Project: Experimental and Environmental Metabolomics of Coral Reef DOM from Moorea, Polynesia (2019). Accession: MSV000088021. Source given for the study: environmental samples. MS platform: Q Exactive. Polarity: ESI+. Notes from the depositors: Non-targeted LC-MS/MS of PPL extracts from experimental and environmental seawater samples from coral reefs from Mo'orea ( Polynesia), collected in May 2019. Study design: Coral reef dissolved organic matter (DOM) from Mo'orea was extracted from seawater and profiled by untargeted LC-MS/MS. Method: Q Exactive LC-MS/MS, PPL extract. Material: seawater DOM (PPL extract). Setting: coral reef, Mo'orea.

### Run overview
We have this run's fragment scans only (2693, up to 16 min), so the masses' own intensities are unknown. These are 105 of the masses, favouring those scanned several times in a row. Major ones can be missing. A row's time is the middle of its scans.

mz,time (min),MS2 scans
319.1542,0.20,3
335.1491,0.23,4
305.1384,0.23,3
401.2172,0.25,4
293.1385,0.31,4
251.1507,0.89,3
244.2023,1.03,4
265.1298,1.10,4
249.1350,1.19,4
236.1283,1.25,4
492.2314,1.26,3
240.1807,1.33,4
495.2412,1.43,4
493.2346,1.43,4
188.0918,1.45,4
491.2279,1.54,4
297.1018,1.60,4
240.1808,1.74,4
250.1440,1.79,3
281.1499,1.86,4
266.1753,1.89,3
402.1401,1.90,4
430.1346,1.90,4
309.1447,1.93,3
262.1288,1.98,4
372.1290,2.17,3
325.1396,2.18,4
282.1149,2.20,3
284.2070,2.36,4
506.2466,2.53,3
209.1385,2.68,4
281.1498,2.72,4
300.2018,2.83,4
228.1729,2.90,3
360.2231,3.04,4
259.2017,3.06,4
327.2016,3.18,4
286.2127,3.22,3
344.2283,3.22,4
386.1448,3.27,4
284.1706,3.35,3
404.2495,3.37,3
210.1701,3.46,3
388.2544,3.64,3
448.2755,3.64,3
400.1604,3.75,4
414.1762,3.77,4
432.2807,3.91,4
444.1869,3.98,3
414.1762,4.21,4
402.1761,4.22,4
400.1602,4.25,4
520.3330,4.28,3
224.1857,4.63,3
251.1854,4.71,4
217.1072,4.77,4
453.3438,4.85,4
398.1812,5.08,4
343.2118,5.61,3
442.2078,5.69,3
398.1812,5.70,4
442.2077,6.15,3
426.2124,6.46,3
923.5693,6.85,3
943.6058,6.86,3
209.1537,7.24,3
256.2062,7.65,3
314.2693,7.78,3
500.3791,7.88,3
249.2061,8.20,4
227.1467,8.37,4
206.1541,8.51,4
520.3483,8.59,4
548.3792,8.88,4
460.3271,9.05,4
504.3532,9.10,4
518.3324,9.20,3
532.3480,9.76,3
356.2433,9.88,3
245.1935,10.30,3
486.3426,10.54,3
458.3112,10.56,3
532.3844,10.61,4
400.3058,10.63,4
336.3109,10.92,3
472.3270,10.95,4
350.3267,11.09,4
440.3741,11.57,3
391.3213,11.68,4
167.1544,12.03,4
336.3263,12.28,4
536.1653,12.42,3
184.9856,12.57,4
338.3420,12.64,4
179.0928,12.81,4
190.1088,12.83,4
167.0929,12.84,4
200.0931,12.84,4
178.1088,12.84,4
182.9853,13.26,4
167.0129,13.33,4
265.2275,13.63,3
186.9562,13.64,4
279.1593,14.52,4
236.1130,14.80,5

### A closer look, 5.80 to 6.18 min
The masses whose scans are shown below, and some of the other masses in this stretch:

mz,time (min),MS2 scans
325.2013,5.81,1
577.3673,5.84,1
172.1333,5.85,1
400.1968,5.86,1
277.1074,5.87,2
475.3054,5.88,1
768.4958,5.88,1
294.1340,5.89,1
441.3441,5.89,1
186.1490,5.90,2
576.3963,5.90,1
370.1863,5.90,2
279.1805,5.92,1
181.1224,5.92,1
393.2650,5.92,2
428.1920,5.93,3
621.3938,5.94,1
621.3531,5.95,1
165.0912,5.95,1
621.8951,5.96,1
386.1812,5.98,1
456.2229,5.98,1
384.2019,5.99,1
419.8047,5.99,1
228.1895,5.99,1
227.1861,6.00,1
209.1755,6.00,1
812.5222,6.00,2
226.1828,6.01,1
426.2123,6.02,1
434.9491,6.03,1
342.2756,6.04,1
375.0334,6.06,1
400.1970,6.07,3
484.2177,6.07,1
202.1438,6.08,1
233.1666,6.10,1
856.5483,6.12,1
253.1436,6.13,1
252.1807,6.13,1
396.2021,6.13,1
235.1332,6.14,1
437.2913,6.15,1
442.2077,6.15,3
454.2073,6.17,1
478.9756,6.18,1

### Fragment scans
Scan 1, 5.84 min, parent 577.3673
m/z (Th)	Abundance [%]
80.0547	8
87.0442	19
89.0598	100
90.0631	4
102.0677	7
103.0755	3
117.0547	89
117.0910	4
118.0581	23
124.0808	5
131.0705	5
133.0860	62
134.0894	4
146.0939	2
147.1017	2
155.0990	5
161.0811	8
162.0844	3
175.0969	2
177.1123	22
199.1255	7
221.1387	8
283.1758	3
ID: Low-mass fragments fit 161.0811 C7H13O4+, 133.0860 C6H13O3+, 117.0547 C5H9O3+, 89.0598 C4H9O2+, 87.0442 C4H7O2+.

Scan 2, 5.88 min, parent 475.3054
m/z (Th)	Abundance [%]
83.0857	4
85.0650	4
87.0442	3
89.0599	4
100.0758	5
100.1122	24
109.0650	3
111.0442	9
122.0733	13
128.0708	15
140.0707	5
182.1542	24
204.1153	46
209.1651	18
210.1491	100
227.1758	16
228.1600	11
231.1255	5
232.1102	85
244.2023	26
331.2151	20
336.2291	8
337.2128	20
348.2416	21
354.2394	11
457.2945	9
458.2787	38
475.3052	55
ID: Precursor loses NH3 to 458.2787. Low-mass fragments fit 140.0707 C7H10NO2+, 128.0708 C6H10NO2+, 111.0442 C6H7O2+, 100.1122 C6H14N+, 100.0758 C5H10NO+. Formula candidates: C27H40N4NaO2+ 0.18.

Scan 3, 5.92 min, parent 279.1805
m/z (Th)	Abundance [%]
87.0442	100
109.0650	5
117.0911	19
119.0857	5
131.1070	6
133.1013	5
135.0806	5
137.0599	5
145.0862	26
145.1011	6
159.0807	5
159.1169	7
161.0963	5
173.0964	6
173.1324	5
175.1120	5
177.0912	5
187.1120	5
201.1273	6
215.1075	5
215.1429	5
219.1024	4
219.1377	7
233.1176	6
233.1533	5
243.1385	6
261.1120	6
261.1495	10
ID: C13H27O6+; most likely C13H26O6 as [M+H]+. No structure assigned. Confidence 0.82.
Peak formulas, by exact mass: 87.0442: C4H7O2+ | 109.0650: C7H9O+ | 117.0911: C6H13O2+ | 119.0857: C9H11+ | 131.1070: C7H15O2+ | 133.1013: C10H13+ | 135.0806: C9H11O+ | 137.0599: C8H9O2+ | 145.0862: C7H13O3+ | 145.1011: C11H13+ | 159.1169: C12H15+ | 161.0963: C11H13O+ | 175.1120: C12H15O+ | 177.0912: C11H13O2+

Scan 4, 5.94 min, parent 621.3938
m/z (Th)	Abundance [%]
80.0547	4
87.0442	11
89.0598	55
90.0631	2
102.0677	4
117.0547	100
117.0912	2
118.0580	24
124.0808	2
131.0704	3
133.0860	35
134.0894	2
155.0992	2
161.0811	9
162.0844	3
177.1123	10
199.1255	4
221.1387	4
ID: Low-mass fragments fit 161.0811 C7H13O4+, 133.0860 C6H13O3+, 117.0547 C5H9O3+, 89.0598 C4H9O2+, 87.0442 C4H7O2+.

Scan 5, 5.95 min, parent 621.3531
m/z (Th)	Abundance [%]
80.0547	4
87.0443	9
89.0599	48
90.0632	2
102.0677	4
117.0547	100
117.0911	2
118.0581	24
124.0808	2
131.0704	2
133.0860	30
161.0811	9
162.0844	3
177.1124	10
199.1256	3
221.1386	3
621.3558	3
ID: Ion formula probably C26H54NO15+. The selected precursor is its M+1 isotope peak. Confidence 0.51.

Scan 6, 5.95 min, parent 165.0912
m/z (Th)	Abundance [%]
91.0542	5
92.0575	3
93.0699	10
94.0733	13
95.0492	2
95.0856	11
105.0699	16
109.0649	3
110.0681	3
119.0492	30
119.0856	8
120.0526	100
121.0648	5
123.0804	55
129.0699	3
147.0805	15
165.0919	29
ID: Composition C10H13O2+; not identified further. Possibly formed in the source. Confidence 1.00.
Peak formulas, by exact mass: 91.0542: C7H7+ | 93.0699: C7H9+ | 95.0856: C7H11+ | 105.0699: C8H9+ | 119.0492: C8H7O+ | 119.0856: C9H11+ | 121.0648: C8H9O+ | 123.0804: C8H11O+ | 147.0805: C10H11O+ | 165.0919: C10H13O2+ (precursor)

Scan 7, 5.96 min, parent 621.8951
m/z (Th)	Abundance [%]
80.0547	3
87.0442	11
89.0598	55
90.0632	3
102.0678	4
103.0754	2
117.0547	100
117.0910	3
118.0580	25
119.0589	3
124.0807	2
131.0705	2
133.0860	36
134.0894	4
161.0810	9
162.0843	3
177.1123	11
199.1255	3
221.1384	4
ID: Low-mass fragments fit 161.0810 C7H13O4+, 133.0860 C6H13O3+, 117.0547 C5H9O3+, 89.0598 C4H9O2+, 87.0442 C4H7O2+.

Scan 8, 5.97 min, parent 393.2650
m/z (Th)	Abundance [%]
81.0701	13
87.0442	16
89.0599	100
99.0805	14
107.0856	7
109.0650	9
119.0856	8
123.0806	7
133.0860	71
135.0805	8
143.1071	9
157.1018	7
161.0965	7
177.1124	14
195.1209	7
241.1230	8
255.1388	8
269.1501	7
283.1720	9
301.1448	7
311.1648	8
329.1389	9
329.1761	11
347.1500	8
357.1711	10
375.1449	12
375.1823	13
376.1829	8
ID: Ion formula probably C23H37O5+. Confidence 0.70.
Peak formulas, by exact mass: 81.0701: C6H9+ | 87.0442: C4H7O2+ | 99.0805: C6H11O+ | 107.0856: C8H11+ | 109.0650: C7H9O+ | 119.0856: C9H11+ | 123.0806: C8H11O+ | 135.0805: C9H11O+ | 143.1071: C8H15O2+ | 157.1018: C12H13+ | 161.0965: C11H13O+

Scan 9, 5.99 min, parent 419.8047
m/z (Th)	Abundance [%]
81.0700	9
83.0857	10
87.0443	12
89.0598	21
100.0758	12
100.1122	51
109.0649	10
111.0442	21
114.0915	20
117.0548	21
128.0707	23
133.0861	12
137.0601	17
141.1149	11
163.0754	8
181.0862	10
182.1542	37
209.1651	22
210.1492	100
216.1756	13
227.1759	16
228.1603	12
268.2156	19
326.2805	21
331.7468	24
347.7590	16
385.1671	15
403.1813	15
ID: Low-mass fragments fit 137.0601 C8H9O2+, 133.0861 C6H13O3+, 128.0707 C6H10NO2+, 117.0548 C5H9O3+, 114.0915 C6H12NO+, 111.0442 C6H7O2+, 109.0649 C7H9O+, 100.1122 C6H14N+, 100.0758 C5H10NO+, 89.0598 C4H9O2+, 87.0443 C4H7O2+, 83.0857 C6H11+, 81.0700 C6H9+.

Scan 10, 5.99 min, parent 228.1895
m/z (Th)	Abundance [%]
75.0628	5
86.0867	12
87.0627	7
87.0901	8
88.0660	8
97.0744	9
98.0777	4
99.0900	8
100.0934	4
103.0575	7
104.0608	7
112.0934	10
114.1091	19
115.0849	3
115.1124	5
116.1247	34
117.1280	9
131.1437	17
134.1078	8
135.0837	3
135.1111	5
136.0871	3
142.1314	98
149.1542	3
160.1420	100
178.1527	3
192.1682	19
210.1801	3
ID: Precursor loses 2 H2O to 192.1682.

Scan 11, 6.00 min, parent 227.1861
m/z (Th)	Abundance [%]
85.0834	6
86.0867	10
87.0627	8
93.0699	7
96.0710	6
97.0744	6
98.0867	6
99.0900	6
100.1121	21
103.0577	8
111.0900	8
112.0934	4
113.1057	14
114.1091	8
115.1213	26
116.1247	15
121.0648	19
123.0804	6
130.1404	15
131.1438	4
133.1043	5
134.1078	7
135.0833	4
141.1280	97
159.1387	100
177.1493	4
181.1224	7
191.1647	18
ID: Precursor loses 2 H2O to 191.1647. Low-mass fragments fit 100.1121 C6H14N+.

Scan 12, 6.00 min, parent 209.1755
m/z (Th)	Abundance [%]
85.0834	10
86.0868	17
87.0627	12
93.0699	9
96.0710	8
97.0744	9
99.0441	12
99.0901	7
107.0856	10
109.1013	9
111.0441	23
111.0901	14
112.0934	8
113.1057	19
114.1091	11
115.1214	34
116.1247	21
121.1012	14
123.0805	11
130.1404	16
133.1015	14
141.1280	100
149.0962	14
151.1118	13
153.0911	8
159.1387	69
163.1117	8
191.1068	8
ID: Low-mass fragments fit 151.1118 C10H15O+.

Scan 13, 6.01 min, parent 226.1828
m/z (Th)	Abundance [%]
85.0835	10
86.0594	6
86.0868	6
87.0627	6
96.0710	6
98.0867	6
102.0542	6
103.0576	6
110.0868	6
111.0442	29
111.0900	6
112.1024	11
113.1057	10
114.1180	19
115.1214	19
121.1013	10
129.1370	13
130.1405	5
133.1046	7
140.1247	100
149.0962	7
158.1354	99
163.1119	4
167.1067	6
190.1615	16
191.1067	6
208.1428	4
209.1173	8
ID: Precursor loses 2 H2O to 190.1615.

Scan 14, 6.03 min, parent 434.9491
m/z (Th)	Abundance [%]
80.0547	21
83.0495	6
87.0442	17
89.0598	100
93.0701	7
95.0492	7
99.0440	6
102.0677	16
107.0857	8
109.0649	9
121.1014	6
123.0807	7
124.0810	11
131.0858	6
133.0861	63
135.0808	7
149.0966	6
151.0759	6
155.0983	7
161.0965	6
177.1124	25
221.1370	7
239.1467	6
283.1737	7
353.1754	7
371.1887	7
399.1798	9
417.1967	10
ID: Low-mass fragments fit 151.0759 C9H11O2+, 149.0966 C10H13O+, 135.0808 C9H11O+, 133.0861 C6H13O3+, 131.0858 C10H11+, 123.0807 C8H11O+, 121.1014 C9H13+, 109.0649 C7H9O+, 107.0857 C8H11+, 99.0440 C5H7O2+, 95.0492 C6H7O+, 93.0701 C7H9+, 89.0598 C4H9O2+, 87.0442 C4H7O2+, 83.0495 C5H7O+.

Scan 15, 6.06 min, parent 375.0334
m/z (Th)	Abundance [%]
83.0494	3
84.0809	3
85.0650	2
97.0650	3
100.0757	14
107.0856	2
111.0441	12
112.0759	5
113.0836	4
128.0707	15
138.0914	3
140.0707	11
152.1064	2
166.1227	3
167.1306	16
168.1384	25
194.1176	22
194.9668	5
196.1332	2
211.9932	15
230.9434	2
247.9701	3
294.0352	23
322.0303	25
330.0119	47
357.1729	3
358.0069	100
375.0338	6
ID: Precursor loses NH3 to 358.0069, CH3NO to 330.0119. Low-mass fragments fit 168.1384 C10H18NO+, 140.0707 C7H10NO2+, 128.0707 C6H10NO2+, 111.0441 C6H7O2+, 100.0757 C5H10NO+. Formula candidates: C11H12N4O9P+ 0.49; C15H17Cl2N2O3S+ 0.48.

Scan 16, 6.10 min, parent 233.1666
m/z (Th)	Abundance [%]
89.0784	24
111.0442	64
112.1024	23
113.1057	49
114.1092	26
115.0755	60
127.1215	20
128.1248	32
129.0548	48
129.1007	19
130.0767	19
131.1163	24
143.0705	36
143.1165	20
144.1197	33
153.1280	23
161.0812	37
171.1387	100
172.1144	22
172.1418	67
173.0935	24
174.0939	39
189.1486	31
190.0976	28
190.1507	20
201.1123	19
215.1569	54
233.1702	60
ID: Precursor loses H2O to 215.1569, C3H9N to 174.0939. Low-mass fragments fit 153.1280 C10H17O+.

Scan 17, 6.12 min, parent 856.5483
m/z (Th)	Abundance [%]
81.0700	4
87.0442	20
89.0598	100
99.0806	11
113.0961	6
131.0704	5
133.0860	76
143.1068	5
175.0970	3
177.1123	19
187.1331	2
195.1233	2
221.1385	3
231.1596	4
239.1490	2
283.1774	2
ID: Ion formula probably C38H82NO19+. Confidence 0.66. Class: Organooxygen compounds.
Chance of each structure for C38H78O19 [M+NH4]+: CCC(CO)(COCCOCCOCCOCCOCCOCCOCCOCCO)COCCOCCOCCOCCOCCOCCOCCOCCO (in silico) 0.08 | OCCOCCOCCOCCOCCOCCOCCOCCOCCCCOCCOCCOCCOCCOCCOCCOCCOCCOCCO 0.04 | something else 0.88
Peak formulas, by exact mass: 81.0700: C6H9+ | 87.0442: C4H7O2+ | 89.0598: C4H9O2+ | 99.0806: C6H11O+ | 113.0961: C7H13O+ | 131.0704: C6H11O3+ | 133.0860: C6H13O3+ | 143.1068: C8H15O2+ | 177.1123: C8H17O4+

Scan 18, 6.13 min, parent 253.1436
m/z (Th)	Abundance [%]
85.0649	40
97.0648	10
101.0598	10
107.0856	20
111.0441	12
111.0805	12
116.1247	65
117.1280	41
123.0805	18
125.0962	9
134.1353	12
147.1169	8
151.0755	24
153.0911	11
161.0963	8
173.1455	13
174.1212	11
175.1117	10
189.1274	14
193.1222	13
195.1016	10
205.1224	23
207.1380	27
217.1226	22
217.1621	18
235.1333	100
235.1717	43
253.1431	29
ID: C14H21O4+; most likely C14H20O4 as [M+H]+. No structure assigned. Confidence 0.83.
Peak formulas, by exact mass: 85.0649: C5H9O+ | 97.0648: C6H9O+ | 101.0598: C5H9O2+ | 107.0856: C8H11+ | 111.0441: C6H7O2+ | 111.0805: C7H11O+ | 117.1280: C7H17O+ | 123.0805: C8H11O+ | 125.0962: C8H13O+ | 147.1169: C11H15+ | 151.0755: C9H11O2+ | 153.0911: C9H13O2+ | 161.0963: C11H13O+ | 175.1117: C12H15O+ | 189.1274: C13H17O+ | 193.1222: C12H17O2+ | 195.1016: C11H15O3+ | 205.1224: C13H17O2+ | 207.1380: C13H19O2+ | 217.1226: C14H17O2+ | 235.1333: C14H19O3+ | 253.1431: C14H21O4+ (precursor)

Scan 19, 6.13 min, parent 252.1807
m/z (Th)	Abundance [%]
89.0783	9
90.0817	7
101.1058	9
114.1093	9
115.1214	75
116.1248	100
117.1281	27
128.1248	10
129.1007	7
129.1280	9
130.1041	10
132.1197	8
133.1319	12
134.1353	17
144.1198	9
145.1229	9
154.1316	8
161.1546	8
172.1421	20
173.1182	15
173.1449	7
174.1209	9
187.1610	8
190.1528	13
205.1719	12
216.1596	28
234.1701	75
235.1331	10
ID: Composition C11H26NO5+; not identified further. This scan alone may not settle the call. Some main peaks are unassigned, so the spectrum may be mixed.

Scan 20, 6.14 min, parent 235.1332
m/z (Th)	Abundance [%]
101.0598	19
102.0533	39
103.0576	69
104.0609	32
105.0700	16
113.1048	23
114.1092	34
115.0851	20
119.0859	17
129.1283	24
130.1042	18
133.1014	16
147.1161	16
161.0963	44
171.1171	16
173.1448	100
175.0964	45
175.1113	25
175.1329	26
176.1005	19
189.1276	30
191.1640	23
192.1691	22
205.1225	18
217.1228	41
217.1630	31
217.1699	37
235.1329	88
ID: Appears at about the same time as scan 18, and together they fit one molecule, C14H20O4, as [M+H]+ there and [M+H-H2O]+ here. From this scan alone: Precursor loses H2O to 217.1228, CH2O to 205.1225, CH2O2 to 189.1276, C2H4O2 to 175.1113. Low-mass fragments fit 171.1171 C13H15+, 133.1014 C10H13+, 119.0859 C9H11+, 105.0700 C8H9+, 101.0598 C5H9O2+.

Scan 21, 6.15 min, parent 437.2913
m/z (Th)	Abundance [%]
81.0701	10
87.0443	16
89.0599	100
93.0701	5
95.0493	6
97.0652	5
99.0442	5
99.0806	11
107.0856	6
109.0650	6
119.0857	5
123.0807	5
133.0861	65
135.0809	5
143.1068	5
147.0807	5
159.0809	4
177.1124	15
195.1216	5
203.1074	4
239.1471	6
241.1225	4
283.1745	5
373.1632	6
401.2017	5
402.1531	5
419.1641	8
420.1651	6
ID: Low-mass fragments fit 133.0861 C6H13O3+, 123.0807 C8H11O+, 119.0857 C9H11+, 109.0650 C7H9O+, 107.0856 C8H11+, 99.0806 C6H11O+, 97.0652 C6H9O+, 95.0493 C6H7O+, 89.0599 C4H9O2+, 87.0443 C4H7O2+, 81.0701 C6H9+. Formula candidates: C25H41O6+ 0.10.

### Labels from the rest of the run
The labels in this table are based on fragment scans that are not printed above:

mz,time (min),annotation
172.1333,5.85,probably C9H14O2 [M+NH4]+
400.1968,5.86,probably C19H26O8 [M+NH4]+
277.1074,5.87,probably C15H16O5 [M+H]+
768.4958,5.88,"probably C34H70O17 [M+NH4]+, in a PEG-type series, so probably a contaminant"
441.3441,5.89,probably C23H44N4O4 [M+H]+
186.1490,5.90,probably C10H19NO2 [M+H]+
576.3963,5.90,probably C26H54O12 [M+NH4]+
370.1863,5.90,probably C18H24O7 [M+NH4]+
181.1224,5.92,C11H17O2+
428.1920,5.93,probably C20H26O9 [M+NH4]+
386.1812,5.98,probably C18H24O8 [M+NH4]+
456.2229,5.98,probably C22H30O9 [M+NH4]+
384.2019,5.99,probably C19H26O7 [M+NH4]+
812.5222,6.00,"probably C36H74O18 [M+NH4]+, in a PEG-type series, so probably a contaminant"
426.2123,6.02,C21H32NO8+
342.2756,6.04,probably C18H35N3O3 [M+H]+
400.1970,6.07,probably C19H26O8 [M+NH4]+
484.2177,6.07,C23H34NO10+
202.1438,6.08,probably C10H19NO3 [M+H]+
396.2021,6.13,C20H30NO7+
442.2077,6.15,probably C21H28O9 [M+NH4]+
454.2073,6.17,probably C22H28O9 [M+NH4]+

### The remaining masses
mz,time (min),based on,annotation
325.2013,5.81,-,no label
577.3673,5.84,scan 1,no label
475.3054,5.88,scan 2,no label
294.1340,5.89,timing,probably [M+NH4]+ of the molecule that gives 277.1074 (C15H16O5)
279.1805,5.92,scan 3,probably C13H26O6 [M+H]+
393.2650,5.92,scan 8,tentatively C23H37O5+
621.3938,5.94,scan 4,no label
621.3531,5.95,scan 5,perhaps an isotope peak of C26H54NO15+
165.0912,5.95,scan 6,C10H13O2+
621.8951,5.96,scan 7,no label
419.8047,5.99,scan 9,no label
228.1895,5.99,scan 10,no label
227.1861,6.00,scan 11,no label
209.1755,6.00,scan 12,no label
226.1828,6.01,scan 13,no label
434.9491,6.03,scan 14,no label
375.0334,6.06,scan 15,no label
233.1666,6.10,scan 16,no label
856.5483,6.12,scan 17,"tentatively C38H82NO19+, in a PEG-type series, so probably a contaminant"
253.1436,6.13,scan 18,probably C14H20O4 [M+H]+
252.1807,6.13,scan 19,probably C11H26NO5+ (the spectrum may be mixed)
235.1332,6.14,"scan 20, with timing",probably [M+H-H2O]+ of the molecule that gives 253.1436 (C14H20O4)
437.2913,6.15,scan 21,no label
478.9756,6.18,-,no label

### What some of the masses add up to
- At 5.87 min, 2 masses probably come from one molecule, C15H16O5: 277.1074 [M+H]+ and 294.1340 [M+NH4]+.
- At 6.13 min, 2 masses probably come from one molecule, C14H20O4: 253.1436 [M+H]+ and 235.1332 [M+H-H2O]+.